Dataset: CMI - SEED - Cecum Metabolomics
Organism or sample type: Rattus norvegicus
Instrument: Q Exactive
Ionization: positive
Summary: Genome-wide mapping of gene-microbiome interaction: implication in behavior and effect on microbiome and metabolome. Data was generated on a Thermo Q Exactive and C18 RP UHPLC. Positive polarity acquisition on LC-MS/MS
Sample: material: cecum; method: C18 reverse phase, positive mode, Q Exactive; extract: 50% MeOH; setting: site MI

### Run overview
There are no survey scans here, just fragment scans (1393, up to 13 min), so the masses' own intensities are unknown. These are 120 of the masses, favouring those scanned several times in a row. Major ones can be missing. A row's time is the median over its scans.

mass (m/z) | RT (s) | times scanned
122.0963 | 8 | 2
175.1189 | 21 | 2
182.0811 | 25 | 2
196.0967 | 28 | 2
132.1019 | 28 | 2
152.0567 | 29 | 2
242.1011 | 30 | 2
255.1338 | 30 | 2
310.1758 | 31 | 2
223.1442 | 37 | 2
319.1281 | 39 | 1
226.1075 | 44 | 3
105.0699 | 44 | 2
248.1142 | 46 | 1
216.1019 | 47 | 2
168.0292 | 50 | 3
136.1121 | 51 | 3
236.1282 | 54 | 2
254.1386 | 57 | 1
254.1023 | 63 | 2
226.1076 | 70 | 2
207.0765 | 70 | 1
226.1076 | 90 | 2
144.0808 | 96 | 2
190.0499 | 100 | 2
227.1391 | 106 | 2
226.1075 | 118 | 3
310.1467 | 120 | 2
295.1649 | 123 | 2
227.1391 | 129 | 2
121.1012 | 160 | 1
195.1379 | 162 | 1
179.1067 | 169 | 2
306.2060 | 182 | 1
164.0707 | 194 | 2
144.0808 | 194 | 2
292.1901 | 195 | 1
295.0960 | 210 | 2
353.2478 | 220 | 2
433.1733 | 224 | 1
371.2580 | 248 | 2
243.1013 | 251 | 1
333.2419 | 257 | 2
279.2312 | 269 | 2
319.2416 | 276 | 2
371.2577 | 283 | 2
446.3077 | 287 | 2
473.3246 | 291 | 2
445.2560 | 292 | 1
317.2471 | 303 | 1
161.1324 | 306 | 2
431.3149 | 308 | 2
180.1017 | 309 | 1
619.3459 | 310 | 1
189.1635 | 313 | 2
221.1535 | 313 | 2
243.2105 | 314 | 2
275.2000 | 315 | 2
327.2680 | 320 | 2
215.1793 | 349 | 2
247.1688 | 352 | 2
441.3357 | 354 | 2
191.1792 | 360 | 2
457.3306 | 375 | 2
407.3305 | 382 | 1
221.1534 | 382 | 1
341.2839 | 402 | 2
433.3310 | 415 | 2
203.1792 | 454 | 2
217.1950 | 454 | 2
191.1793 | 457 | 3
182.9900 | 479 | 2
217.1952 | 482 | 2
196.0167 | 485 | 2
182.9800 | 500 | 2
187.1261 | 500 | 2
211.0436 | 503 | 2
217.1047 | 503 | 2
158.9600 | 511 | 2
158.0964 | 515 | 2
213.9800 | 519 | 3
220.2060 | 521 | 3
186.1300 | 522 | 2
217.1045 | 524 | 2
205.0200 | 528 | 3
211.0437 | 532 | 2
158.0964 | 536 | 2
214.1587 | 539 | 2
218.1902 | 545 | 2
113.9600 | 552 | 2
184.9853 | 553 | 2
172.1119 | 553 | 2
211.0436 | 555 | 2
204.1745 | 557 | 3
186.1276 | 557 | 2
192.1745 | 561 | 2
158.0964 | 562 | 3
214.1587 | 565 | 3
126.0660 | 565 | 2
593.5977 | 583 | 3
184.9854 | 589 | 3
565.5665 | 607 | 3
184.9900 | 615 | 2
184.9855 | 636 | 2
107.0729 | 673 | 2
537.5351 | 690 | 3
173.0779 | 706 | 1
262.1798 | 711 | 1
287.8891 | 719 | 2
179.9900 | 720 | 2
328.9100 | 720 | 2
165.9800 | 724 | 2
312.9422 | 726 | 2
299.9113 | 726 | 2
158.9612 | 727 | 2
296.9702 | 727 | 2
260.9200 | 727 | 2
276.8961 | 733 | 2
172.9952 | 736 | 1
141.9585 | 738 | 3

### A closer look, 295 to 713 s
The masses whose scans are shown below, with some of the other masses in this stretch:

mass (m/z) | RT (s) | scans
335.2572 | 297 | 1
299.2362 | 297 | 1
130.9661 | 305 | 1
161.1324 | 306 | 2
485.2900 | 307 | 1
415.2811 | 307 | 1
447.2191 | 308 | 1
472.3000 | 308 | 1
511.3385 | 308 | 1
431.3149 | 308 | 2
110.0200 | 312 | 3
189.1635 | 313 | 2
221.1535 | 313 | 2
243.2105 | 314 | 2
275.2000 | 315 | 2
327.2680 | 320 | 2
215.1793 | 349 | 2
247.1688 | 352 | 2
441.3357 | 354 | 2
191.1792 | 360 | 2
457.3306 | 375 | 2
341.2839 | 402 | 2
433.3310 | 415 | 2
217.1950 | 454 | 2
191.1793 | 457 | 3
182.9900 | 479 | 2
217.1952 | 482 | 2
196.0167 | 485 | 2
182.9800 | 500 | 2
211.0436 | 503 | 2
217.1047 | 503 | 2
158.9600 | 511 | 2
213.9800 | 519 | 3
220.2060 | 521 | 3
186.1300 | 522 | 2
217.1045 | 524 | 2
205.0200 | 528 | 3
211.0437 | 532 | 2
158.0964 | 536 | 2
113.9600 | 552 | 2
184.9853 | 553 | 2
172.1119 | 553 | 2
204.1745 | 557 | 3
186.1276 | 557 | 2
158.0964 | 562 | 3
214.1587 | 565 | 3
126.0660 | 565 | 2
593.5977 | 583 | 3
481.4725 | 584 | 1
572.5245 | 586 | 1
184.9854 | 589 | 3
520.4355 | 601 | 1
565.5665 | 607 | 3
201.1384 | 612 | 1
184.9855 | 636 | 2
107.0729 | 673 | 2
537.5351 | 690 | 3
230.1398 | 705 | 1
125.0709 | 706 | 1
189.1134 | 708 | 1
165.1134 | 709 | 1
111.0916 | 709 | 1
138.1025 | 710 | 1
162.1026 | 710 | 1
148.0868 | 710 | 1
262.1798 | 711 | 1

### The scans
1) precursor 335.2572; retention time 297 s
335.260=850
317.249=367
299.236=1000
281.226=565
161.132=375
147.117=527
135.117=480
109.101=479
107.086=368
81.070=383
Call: Assigned ions: 299.236 C21H31O+, 281.226 C21H29+, 147.117 C11H15+. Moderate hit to 11-Keto-pregnanediol, CC(O)C1CCC2C3CCC4CC(O)CCC4(C)C3C(=O)CC12C; C21H34O3 as [M+H]+. The formula is firmer than the structure. Belongs to Lipids and lipid-like molecules / Steroids and steroid derivatives.

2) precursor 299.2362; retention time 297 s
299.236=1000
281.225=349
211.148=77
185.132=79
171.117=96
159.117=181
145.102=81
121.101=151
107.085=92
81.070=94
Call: Elutes with scan 1, and the two masses fit one molecule, C21H34O3, as [M+H]+ there and [M+H-2H2O]+ here. So this ion is probably C21H31O+.
Chance of each structure for C21H32O2 [M+H-H2O]+:
  5beta-pregnan-3,20-dione, CC(=O)C1CCC2C3CCC4CC(=O)CCC4(C)C3CCC12C, p=0.29
  C=C1CCC2C3CCC4CC(C)(O)CCC4(C=O)C3CCC12C, p=0.04
  other, p=0.67

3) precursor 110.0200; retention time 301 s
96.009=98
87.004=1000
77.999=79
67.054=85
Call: Likely inorganic or metal-containing ion. A better scan would help confirm this. (p = 0.90)

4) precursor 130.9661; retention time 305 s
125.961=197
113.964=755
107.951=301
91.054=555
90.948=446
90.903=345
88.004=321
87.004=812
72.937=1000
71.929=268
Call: Likely inorganic or metal-containing ion. (p = 0.80)

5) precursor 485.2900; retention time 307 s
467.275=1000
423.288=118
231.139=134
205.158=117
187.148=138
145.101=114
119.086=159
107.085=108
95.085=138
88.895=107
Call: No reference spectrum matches. No formula scored well. Small ions: 145.101 C11H13+, 119.086 C9H11+, 107.085 C8H11+, 95.085 C7H11+.

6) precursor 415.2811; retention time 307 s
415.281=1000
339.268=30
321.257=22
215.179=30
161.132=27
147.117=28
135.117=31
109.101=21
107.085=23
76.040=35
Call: Best ion formula, uncertain: C24H40NaO4+. (p = 0.81) Likely class: Steroids and steroid derivatives.

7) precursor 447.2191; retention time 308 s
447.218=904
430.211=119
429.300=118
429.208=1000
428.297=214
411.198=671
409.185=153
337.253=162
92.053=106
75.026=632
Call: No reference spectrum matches. Ranked ion formulas (unconfirmed): C25H35O5S+, score 0.29. Precursor loses H2O to 429.208, 2 H2O to 411.198.

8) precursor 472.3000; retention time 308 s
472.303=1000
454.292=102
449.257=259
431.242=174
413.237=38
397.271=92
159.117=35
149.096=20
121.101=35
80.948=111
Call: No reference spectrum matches. No formula scored well. Small ions: 159.117 C12H15+, 149.096 C10H13O+, 121.101 C9H13+.

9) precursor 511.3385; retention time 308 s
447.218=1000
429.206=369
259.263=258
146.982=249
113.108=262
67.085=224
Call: Ion formula C30H48NaO5+; adduct and structure open. A better scan would help confirm this.

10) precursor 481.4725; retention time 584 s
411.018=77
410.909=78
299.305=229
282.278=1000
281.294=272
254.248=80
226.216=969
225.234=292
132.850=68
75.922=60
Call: Assigned ions: 282.278 C18H36NO+, 226.216 C14H28NO+. Likely formula C30H60N2O2 ([M+H]+, ion C30H61N2O2+). (p = 0.94).
Chance of each structure for C30H60N2O2 [M+H]+:
  CCCCCCCCCCCCCCCC(=O)NCCNC(=O)CCCCCCCCCCC (in silico), p=0.18
  other, p=0.82

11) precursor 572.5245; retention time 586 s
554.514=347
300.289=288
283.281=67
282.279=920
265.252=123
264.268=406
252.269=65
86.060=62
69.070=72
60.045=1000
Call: Likely formula C34H69NO5 ([M+H]+, ion C34H70NO5+). (p = 0.98) Likely class: Sphingolipids.

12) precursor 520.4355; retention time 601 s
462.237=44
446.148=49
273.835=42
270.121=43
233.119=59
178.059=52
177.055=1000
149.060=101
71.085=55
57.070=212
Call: Assigned ions: 177.055 C10H9O3+, 149.060 C9H9O2+, 71.085 C5H11+, 57.070 C4H9+. Likely formula C32H54O4 ([M+NH4]+, ion C32H58NO4+). (p = 0.98)

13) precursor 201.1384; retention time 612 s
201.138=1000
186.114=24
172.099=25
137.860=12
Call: Likely formula C13H16N2 ([M+H]+, ion C13H17N2+). (p = 0.91)

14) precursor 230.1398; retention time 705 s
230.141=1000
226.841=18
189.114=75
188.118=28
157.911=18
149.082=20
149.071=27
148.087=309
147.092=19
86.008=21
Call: Assigned ions: 189.114 C10H13N4+, 188.118 C11H14N3+, 149.082 C7H9N4+, 148.087 C8H10N3+, 147.092 C9H11N2+. Likely formula C12H15N5 ([M+H]+, ion C12H16N5+). (p = 0.91).
Chance of each structure for C12H15N5 [M+H]+:
  Cc1cc(Nc2cc(C)nc(C)n2)nc(C)n1, p=0.32
  other, p=0.68

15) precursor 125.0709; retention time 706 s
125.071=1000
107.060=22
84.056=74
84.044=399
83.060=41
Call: Ion formula C6H9N2O+; adduct and structure open. (p = 1.00) Likely class: Diazines.

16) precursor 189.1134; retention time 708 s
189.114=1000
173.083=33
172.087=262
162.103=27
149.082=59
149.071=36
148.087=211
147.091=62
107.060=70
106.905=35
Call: Assigned product ions: 173.083 C9H9N4+, 172.087 C10H10N3+, 149.082 C7H9N4+, 148.087 C8H10N3+, 147.091 C9H11N2+, 107.060 C6H7N2+. Ion formula C10H13N4+; adduct and structure open. Possibly formed in the source. (p = 1.00)

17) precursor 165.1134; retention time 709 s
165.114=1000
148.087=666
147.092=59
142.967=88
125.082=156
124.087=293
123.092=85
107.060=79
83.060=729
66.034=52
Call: Peaks explained: 148.087 C8H10N3+, 124.087 C6H10N3+, 83.060 C4H7N2+. Ion formula C8H13N4+; adduct and structure open. (p = 1.00)

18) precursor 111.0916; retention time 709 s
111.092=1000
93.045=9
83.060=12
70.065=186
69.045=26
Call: Ion formula C6H11N2+; adduct and structure open. (p = 1.00)

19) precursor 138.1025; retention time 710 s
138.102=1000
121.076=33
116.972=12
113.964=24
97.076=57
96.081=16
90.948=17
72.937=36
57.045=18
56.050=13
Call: Assigned product ions: 121.076 C7H9N2+, 97.076 C5H9N2+, 96.081 C6H10N+, 57.045 C2H5N2+, 56.050 C3H6N+. Ion formula C7H12N3+; adduct and structure open. (p = 0.99)

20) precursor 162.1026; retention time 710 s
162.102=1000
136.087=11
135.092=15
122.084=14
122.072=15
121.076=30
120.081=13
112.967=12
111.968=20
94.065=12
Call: Peaks explained: 135.092 C8H11N2+, 122.072 C6H8N3+, 121.076 C7H9N2+. Ion formula C9H12N3+; adduct and structure open. (p = 0.96)

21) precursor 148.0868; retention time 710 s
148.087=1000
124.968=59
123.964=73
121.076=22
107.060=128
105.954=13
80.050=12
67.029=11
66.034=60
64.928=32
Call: Ion formula C8H10N3+; adduct and structure open. (p = 1.00)

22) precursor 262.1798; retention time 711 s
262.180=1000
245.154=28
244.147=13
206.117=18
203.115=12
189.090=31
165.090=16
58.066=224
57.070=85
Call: Ion formula C16H24NO2+; adduct and structure open. (p = 1.00)

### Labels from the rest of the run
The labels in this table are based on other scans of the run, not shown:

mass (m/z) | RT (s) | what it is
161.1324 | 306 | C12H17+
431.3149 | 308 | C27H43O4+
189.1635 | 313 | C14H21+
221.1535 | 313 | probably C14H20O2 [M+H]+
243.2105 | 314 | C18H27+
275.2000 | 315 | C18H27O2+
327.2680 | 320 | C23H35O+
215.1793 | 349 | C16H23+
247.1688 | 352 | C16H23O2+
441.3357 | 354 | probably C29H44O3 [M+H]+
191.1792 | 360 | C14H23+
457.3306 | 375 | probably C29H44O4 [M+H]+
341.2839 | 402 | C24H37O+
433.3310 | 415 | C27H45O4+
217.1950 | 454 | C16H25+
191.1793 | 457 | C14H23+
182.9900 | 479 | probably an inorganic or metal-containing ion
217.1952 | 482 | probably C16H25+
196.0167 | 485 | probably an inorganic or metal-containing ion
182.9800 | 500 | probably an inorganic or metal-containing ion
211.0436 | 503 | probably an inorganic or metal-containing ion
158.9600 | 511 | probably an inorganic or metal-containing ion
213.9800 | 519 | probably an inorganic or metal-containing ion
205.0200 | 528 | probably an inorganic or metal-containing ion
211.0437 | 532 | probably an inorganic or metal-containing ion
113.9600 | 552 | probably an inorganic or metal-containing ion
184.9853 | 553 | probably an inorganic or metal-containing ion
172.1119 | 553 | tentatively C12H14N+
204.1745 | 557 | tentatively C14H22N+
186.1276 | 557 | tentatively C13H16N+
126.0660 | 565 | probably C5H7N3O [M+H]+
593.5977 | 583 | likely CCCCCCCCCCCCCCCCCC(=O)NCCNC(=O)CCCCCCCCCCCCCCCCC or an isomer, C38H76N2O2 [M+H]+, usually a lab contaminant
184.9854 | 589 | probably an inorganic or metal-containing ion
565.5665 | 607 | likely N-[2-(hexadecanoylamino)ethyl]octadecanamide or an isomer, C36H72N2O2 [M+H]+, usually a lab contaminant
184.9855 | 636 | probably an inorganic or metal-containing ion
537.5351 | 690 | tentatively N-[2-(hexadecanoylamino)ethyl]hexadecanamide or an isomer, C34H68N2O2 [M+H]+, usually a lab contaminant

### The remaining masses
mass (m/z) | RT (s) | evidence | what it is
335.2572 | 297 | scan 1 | tentatively 11-Keto-pregnanediol or an isomer, C21H34O3 [M+H]+
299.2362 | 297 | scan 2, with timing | probably [M+H-2H2O]+ of the molecule that gives 335.2572 (tentatively 11-Keto-pregnanediol or an isomer)
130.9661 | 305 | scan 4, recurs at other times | probably an inorganic or metal-containing ion (perhaps background, or a peak's tail)
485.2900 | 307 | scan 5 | unassigned
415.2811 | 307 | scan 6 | tentatively C24H40NaO4+
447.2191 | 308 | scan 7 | unassigned
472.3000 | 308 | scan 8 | unassigned
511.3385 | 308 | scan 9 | probably C30H48NaO5+
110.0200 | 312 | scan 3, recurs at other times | probably an inorganic or metal-containing ion (perhaps background, or a peak's tail)
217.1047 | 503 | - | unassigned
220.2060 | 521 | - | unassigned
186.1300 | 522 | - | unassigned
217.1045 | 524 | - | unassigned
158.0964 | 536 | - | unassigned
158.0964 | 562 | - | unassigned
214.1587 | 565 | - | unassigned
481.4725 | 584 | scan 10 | probably C30H60N2O2 [M+H]+
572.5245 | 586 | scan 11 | probably C34H69NO5 [M+H]+
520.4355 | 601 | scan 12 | probably C32H54O4 [M+NH4]+
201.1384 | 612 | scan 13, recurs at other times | probably C13H16N2 [M+H]+ (perhaps background, or a peak's tail)
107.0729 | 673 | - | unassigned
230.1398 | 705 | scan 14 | probably C12H15N5 [M+H]+
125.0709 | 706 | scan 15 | C6H9N2O+
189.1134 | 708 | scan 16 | C10H13N4+
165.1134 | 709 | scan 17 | C8H13N4+
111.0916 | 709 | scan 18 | C6H11N2+
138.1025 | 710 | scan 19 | C7H12N3+
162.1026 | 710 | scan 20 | C9H12N3+
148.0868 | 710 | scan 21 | C8H10N3+
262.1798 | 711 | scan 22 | C16H24NO2+

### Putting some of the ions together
- At 297 s, 2 masses probably come from one molecule, tentatively 11-Keto-pregnanediol or an isomer (C21H34O3): 335.2572 [M+H]+ and 299.2362 [M+H-2H2O]+.